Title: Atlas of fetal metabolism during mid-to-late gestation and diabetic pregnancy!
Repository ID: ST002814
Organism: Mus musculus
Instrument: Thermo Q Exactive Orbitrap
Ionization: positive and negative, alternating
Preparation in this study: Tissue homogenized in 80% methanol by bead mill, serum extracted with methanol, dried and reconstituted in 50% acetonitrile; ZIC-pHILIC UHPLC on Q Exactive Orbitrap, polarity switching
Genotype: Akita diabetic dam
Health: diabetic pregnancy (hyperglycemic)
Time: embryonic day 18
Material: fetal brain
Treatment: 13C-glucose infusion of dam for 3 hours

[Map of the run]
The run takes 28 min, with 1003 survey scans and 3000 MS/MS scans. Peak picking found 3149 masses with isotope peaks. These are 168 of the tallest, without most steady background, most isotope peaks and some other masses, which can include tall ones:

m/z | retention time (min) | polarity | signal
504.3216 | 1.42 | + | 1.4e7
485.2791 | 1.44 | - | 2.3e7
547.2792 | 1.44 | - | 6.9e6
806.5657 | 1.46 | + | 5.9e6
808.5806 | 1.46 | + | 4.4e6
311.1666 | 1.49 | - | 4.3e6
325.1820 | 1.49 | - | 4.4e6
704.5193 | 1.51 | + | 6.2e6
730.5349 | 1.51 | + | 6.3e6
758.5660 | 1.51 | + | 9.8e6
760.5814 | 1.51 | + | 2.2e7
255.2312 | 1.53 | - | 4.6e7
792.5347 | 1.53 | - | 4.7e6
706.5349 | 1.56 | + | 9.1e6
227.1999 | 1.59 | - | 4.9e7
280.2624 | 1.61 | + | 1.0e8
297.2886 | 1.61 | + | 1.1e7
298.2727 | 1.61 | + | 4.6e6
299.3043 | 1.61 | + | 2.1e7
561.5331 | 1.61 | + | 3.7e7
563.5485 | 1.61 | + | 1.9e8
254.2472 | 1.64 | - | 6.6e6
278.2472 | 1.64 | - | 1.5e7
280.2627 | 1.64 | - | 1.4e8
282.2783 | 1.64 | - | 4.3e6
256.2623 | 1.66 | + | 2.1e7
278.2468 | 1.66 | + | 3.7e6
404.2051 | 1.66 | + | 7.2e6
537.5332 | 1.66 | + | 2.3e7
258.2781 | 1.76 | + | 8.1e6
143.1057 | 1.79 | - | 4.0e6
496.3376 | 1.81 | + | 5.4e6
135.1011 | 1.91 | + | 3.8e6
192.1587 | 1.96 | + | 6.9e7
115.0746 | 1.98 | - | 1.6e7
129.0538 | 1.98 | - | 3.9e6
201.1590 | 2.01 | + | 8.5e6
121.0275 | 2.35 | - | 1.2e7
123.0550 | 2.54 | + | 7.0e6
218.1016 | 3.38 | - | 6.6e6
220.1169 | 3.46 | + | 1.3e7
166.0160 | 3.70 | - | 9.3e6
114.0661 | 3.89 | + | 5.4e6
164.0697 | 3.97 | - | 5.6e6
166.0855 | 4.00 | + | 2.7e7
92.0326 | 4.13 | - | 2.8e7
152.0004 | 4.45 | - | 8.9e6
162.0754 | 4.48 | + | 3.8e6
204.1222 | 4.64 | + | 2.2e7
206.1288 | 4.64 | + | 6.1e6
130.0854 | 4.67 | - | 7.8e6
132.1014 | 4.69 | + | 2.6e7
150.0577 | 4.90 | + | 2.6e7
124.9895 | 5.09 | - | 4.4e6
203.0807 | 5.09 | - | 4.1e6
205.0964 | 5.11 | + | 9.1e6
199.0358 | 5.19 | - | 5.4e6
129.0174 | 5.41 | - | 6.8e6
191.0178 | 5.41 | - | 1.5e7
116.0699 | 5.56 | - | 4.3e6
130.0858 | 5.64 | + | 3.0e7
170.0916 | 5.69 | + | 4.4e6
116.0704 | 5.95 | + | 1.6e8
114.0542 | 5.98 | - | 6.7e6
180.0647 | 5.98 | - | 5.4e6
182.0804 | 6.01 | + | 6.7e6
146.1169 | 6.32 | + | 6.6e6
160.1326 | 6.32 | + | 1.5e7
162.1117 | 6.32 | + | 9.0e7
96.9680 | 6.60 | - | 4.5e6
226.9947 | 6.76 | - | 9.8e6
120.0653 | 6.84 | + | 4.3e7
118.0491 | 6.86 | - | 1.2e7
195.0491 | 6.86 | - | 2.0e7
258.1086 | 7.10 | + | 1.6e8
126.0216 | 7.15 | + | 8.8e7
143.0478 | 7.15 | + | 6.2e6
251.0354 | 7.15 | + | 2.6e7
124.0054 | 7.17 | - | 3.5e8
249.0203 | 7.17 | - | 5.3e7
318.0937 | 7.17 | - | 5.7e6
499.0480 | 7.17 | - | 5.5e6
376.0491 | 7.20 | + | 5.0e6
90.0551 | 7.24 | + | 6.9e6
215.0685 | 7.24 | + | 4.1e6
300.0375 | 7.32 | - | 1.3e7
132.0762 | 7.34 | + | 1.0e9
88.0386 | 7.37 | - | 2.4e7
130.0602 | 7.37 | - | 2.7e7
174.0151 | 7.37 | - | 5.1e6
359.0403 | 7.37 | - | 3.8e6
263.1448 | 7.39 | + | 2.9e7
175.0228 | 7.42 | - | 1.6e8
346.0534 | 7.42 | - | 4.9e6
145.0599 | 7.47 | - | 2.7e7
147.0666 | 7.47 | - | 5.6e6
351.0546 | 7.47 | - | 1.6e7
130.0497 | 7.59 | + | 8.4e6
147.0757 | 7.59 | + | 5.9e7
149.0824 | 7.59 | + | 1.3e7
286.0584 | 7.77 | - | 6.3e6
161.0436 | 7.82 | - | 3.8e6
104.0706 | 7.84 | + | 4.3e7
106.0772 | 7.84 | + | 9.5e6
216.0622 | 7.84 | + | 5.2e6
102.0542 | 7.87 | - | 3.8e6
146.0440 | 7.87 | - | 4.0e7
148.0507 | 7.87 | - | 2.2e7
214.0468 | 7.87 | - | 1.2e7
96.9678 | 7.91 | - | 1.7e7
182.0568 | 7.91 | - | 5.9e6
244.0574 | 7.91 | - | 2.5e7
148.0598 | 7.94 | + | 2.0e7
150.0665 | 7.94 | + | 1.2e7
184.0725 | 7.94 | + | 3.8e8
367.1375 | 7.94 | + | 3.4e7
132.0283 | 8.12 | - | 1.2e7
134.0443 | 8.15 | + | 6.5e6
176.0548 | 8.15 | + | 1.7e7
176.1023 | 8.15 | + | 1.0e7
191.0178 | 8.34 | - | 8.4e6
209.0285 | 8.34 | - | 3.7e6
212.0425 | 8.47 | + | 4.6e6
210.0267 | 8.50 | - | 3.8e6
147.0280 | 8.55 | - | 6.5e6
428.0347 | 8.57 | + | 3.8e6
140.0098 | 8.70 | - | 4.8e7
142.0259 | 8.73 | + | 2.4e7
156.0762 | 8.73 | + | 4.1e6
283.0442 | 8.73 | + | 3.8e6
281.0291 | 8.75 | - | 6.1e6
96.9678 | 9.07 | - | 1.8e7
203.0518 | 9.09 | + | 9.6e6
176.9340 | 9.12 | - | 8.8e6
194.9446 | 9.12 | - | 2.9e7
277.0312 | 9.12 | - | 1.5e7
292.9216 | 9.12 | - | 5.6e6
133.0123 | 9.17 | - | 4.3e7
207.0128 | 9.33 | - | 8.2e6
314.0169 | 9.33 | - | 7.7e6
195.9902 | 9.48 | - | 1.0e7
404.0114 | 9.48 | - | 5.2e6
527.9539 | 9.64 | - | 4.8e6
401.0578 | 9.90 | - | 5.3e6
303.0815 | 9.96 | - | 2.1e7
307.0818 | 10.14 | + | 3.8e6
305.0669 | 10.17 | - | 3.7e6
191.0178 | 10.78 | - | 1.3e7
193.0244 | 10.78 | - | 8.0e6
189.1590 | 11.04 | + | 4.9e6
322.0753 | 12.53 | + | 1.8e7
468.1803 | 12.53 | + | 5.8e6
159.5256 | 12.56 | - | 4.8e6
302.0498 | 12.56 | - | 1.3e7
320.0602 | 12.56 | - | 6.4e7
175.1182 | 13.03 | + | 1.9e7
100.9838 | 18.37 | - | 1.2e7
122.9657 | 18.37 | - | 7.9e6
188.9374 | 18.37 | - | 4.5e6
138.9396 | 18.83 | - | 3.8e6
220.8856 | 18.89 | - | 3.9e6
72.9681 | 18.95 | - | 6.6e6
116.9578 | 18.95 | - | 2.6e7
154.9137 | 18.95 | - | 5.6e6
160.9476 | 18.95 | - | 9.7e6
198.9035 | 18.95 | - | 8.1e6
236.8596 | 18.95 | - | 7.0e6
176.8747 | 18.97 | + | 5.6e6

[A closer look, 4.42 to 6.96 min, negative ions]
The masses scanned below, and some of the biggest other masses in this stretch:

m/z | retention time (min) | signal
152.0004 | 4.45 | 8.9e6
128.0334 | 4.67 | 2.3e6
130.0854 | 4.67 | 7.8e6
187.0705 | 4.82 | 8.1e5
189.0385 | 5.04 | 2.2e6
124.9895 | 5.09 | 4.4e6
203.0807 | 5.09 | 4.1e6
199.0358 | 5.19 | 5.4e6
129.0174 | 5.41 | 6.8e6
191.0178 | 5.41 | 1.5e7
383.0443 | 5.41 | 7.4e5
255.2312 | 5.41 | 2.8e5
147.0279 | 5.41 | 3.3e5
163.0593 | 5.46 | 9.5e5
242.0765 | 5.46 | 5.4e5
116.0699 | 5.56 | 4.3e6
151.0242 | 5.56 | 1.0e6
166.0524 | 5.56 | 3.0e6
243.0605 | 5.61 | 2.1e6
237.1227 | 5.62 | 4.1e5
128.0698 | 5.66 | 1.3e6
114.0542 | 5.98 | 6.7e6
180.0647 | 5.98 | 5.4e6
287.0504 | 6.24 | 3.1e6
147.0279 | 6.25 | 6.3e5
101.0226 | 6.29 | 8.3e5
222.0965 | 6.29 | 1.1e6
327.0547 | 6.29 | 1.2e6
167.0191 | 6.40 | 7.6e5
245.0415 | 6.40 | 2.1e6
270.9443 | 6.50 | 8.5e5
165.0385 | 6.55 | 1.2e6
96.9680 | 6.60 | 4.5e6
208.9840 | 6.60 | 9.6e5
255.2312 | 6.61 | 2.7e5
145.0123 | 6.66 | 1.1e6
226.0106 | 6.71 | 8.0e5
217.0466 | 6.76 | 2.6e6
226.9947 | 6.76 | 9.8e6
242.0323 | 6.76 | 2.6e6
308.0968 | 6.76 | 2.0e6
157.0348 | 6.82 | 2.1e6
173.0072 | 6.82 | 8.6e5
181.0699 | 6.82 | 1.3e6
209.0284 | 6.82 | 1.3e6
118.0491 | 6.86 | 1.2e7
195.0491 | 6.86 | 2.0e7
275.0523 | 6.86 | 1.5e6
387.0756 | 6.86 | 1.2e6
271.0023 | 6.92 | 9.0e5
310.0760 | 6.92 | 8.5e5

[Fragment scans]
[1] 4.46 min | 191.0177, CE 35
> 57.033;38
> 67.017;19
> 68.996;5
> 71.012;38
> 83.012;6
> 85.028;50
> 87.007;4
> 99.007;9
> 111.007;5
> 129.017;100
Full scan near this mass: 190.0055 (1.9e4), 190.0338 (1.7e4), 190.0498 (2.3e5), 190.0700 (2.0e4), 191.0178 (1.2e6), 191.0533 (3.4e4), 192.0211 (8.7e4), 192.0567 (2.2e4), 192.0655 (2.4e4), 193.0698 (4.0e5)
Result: Ion formula C6H7O7-; adduct and structure open. Much of the strong signal is not assigned to this ion.

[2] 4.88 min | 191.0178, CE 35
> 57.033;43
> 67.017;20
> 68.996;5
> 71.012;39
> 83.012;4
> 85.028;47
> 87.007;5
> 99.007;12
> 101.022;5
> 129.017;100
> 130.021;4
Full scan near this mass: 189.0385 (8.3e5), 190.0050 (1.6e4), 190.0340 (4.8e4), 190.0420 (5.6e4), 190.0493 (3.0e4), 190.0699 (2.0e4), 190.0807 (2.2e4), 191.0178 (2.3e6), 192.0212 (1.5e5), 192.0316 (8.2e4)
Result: Ion formula C6H7O7-; adduct and structure open. Much of the strong signal is not assigned to this ion.

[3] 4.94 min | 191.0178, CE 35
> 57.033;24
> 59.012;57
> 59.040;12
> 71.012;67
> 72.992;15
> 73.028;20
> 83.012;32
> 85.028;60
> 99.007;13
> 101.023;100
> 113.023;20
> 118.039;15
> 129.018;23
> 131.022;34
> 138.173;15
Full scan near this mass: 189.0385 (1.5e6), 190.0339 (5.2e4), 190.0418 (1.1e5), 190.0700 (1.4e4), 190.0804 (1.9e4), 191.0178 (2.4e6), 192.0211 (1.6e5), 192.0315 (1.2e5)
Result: Ion formula C6H7O7-; adduct and structure open. A better scan would help confirm this. Much of the strong signal is not assigned to this ion.

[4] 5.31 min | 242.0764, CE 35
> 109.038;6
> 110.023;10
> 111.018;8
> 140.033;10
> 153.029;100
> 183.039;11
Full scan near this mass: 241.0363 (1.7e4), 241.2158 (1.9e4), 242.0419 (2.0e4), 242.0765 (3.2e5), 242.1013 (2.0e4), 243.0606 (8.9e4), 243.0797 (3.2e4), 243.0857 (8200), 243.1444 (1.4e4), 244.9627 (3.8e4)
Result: Ion formula C9H12N3O5-; adduct and structure open. Much of the strong signal is not assigned to this ion.

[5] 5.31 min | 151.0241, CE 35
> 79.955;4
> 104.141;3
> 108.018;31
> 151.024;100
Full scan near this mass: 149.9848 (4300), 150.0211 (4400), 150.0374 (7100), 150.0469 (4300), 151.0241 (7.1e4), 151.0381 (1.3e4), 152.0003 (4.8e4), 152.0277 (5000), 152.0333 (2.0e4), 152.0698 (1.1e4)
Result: Best ion formula, uncertain: C4H7O6-.

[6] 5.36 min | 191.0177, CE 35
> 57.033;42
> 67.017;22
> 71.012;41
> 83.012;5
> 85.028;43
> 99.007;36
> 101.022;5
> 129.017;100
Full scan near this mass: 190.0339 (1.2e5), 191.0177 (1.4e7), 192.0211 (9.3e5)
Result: Ion formula C6H7O7-; adduct and structure open. Much of the strong signal is not assigned to this ion.

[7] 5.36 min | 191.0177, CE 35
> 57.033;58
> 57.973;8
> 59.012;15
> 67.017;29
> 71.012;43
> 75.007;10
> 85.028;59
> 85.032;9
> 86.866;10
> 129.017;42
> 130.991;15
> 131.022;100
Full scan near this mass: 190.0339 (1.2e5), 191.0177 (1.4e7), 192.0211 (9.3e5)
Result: Best ion formula, uncertain: C6H7O7-. A better scan would help confirm this. Much of the strong signal is not assigned to this ion.

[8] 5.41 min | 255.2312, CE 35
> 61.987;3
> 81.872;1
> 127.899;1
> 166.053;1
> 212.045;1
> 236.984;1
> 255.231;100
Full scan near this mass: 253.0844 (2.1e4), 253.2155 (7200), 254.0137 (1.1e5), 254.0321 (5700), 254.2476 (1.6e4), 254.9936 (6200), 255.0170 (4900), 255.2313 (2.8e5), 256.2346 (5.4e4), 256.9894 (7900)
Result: Best ion formula, uncertain: C16H31O2-.

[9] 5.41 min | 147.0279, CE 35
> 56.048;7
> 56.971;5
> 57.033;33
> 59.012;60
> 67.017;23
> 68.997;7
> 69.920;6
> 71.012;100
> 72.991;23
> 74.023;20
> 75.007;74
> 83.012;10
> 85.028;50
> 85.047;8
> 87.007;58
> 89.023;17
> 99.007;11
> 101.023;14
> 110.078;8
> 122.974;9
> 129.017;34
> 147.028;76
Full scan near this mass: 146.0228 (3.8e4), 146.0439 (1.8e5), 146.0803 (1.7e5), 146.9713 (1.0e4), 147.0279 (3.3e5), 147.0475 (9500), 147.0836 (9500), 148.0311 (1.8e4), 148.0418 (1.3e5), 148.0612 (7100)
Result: Losses from the precursor: H2O to 129.017, CH2O2 to 101.023, C2H4O2 to 87.007.

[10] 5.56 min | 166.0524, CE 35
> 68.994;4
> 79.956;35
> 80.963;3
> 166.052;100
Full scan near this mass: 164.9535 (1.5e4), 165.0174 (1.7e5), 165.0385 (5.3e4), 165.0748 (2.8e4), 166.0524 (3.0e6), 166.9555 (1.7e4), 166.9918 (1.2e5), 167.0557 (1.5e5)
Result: Likely inorganic or metal-containing ion. A better scan would help confirm this. Confidence 0.78.

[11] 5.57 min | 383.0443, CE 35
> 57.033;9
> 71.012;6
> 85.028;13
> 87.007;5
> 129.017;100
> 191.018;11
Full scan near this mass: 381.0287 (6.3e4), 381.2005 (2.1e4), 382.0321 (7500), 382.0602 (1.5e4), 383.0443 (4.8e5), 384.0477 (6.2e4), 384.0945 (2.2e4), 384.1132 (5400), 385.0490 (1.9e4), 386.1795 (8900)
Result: Ion formula C12H15O14-; adduct and structure open. This ion alone may not settle the call. Much of the strong signal is not assigned to this ion.

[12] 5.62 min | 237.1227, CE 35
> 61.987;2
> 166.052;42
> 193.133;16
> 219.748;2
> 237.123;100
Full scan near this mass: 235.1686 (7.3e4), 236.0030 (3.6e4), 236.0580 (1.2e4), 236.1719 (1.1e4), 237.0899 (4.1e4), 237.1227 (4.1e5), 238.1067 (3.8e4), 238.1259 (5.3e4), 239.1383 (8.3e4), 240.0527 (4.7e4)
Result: Best ion formula, uncertain: C12H17N2O3-. A better scan would help confirm this.

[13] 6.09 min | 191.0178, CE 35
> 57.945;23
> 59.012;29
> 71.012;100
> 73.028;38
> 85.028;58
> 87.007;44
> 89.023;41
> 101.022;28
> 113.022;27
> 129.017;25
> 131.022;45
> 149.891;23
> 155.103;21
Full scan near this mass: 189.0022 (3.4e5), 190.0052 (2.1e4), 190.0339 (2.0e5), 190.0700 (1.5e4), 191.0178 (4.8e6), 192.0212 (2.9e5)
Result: Best ion formula, uncertain: C6H7O7-. A better scan would help confirm this. Much of the strong signal is not assigned to this ion.

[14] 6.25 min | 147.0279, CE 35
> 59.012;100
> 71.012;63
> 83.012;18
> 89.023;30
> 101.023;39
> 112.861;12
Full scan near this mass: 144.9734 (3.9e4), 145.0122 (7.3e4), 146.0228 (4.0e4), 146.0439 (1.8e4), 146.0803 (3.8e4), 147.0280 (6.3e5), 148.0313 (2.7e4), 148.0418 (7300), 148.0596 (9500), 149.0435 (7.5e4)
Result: Best ion formula, uncertain: C5H7O5-. Much of the strong signal is not assigned to this ion.

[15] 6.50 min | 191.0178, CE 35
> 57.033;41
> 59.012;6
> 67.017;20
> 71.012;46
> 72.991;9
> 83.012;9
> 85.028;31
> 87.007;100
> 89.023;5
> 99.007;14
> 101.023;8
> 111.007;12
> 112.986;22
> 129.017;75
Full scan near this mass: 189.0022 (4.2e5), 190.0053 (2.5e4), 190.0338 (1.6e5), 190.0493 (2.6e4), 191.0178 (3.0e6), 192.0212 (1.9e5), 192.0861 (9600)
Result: Ion formula C6H7O7-; adduct and structure open. Much of the strong signal is not assigned to this ion.

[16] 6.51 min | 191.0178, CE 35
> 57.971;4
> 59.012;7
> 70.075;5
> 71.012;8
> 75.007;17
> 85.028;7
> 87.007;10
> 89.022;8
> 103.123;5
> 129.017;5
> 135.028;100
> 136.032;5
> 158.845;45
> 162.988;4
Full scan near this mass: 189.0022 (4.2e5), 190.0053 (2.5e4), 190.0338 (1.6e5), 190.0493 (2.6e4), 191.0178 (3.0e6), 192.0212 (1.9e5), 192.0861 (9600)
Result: Best ion formula, uncertain: C6H7O7-. A better scan would help confirm this. Much of the strong signal is not assigned to this ion.

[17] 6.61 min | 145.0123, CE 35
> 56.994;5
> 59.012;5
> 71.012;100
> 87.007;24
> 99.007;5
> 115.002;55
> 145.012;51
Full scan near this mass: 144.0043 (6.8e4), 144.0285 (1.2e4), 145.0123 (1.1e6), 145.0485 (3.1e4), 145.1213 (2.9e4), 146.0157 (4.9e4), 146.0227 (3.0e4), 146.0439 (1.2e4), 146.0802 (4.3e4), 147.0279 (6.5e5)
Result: Losses from the precursor: CH2O to 115.002, C2H2O3 to 71.012.

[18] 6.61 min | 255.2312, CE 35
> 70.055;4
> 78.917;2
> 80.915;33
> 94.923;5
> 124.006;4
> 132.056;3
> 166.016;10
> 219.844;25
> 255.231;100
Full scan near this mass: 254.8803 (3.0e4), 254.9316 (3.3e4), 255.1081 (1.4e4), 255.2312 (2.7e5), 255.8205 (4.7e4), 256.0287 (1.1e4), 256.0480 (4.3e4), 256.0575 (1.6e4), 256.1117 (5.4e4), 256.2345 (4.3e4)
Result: Ion C16H31O2-, likely [M-H]- of C16H32O2; structure open.

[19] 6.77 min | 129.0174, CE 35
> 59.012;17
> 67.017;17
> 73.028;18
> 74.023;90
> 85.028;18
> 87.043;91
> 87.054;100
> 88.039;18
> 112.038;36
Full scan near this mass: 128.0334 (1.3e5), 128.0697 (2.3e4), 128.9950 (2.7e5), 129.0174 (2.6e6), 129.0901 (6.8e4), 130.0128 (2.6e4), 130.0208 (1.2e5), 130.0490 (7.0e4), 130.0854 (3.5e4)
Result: Losses from the precursor: CO2 to 85.028.

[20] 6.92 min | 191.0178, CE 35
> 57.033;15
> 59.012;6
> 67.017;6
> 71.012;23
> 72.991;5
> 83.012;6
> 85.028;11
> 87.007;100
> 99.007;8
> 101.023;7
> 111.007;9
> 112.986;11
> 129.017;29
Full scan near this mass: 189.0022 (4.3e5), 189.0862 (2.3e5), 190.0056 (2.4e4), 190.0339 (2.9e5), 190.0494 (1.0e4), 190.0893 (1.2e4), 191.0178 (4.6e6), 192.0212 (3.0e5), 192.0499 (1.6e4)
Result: Ion formula C6H7O7-; adduct and structure open. Much of the strong signal is not assigned to this ion.

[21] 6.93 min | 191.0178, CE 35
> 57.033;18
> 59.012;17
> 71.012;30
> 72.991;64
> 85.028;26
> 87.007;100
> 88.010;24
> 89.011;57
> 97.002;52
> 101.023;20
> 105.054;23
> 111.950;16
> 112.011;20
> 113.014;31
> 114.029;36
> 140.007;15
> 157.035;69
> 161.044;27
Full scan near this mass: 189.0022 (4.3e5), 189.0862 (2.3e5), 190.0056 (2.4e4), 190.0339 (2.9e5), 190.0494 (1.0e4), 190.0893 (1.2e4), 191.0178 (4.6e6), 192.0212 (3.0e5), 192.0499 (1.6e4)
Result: Ion formula C6H7O7-; adduct and structure open. A better scan would help confirm this. Much of the strong signal is not assigned to this ion.

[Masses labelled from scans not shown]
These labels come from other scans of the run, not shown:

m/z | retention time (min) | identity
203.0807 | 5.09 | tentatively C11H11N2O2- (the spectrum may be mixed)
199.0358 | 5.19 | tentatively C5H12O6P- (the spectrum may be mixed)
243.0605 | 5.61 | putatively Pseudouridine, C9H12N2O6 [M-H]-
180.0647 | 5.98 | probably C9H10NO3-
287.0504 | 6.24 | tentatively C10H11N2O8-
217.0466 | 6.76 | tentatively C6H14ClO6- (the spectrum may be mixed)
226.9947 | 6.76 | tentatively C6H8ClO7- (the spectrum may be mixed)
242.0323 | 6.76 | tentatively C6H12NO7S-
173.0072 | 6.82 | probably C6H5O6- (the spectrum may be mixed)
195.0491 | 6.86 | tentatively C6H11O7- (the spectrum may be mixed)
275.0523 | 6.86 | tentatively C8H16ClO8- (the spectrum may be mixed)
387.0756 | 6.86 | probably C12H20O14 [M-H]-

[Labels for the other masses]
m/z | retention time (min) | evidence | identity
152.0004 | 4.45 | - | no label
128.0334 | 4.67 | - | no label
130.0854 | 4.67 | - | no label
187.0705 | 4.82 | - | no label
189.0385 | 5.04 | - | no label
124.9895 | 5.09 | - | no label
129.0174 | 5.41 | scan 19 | no label
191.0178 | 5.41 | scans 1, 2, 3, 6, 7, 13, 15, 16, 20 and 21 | probably C6H7O7- (the spectrum may be mixed)
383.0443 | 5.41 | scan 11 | probably C12H15O14- (the spectrum may be mixed)
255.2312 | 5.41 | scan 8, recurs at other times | tentatively C16H31O2- (perhaps background, or a peak's tail)
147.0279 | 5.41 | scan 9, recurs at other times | no label (perhaps background, or a peak's tail)
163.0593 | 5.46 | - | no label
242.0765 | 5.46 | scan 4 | probably C9H12N3O5- (the spectrum may be mixed)
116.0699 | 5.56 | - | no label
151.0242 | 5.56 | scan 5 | tentatively C4H7O6-
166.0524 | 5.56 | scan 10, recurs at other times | probably an inorganic or metal-containing ion (perhaps background, or a peak's tail)
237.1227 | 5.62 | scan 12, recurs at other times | tentatively C12H17N2O3- (perhaps background, or a peak's tail)
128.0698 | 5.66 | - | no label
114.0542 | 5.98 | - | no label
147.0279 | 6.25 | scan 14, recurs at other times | tentatively C5H7O5- (the spectrum may be mixed) (perhaps background, or a peak's tail)
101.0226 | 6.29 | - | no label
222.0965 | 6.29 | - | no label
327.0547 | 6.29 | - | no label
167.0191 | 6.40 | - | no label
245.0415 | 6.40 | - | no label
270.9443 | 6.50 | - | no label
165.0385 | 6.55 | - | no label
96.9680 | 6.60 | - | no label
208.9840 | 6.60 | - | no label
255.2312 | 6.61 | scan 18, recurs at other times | probably C16H32O2 [M-H]- (perhaps background, or a peak's tail)
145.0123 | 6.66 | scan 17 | no label
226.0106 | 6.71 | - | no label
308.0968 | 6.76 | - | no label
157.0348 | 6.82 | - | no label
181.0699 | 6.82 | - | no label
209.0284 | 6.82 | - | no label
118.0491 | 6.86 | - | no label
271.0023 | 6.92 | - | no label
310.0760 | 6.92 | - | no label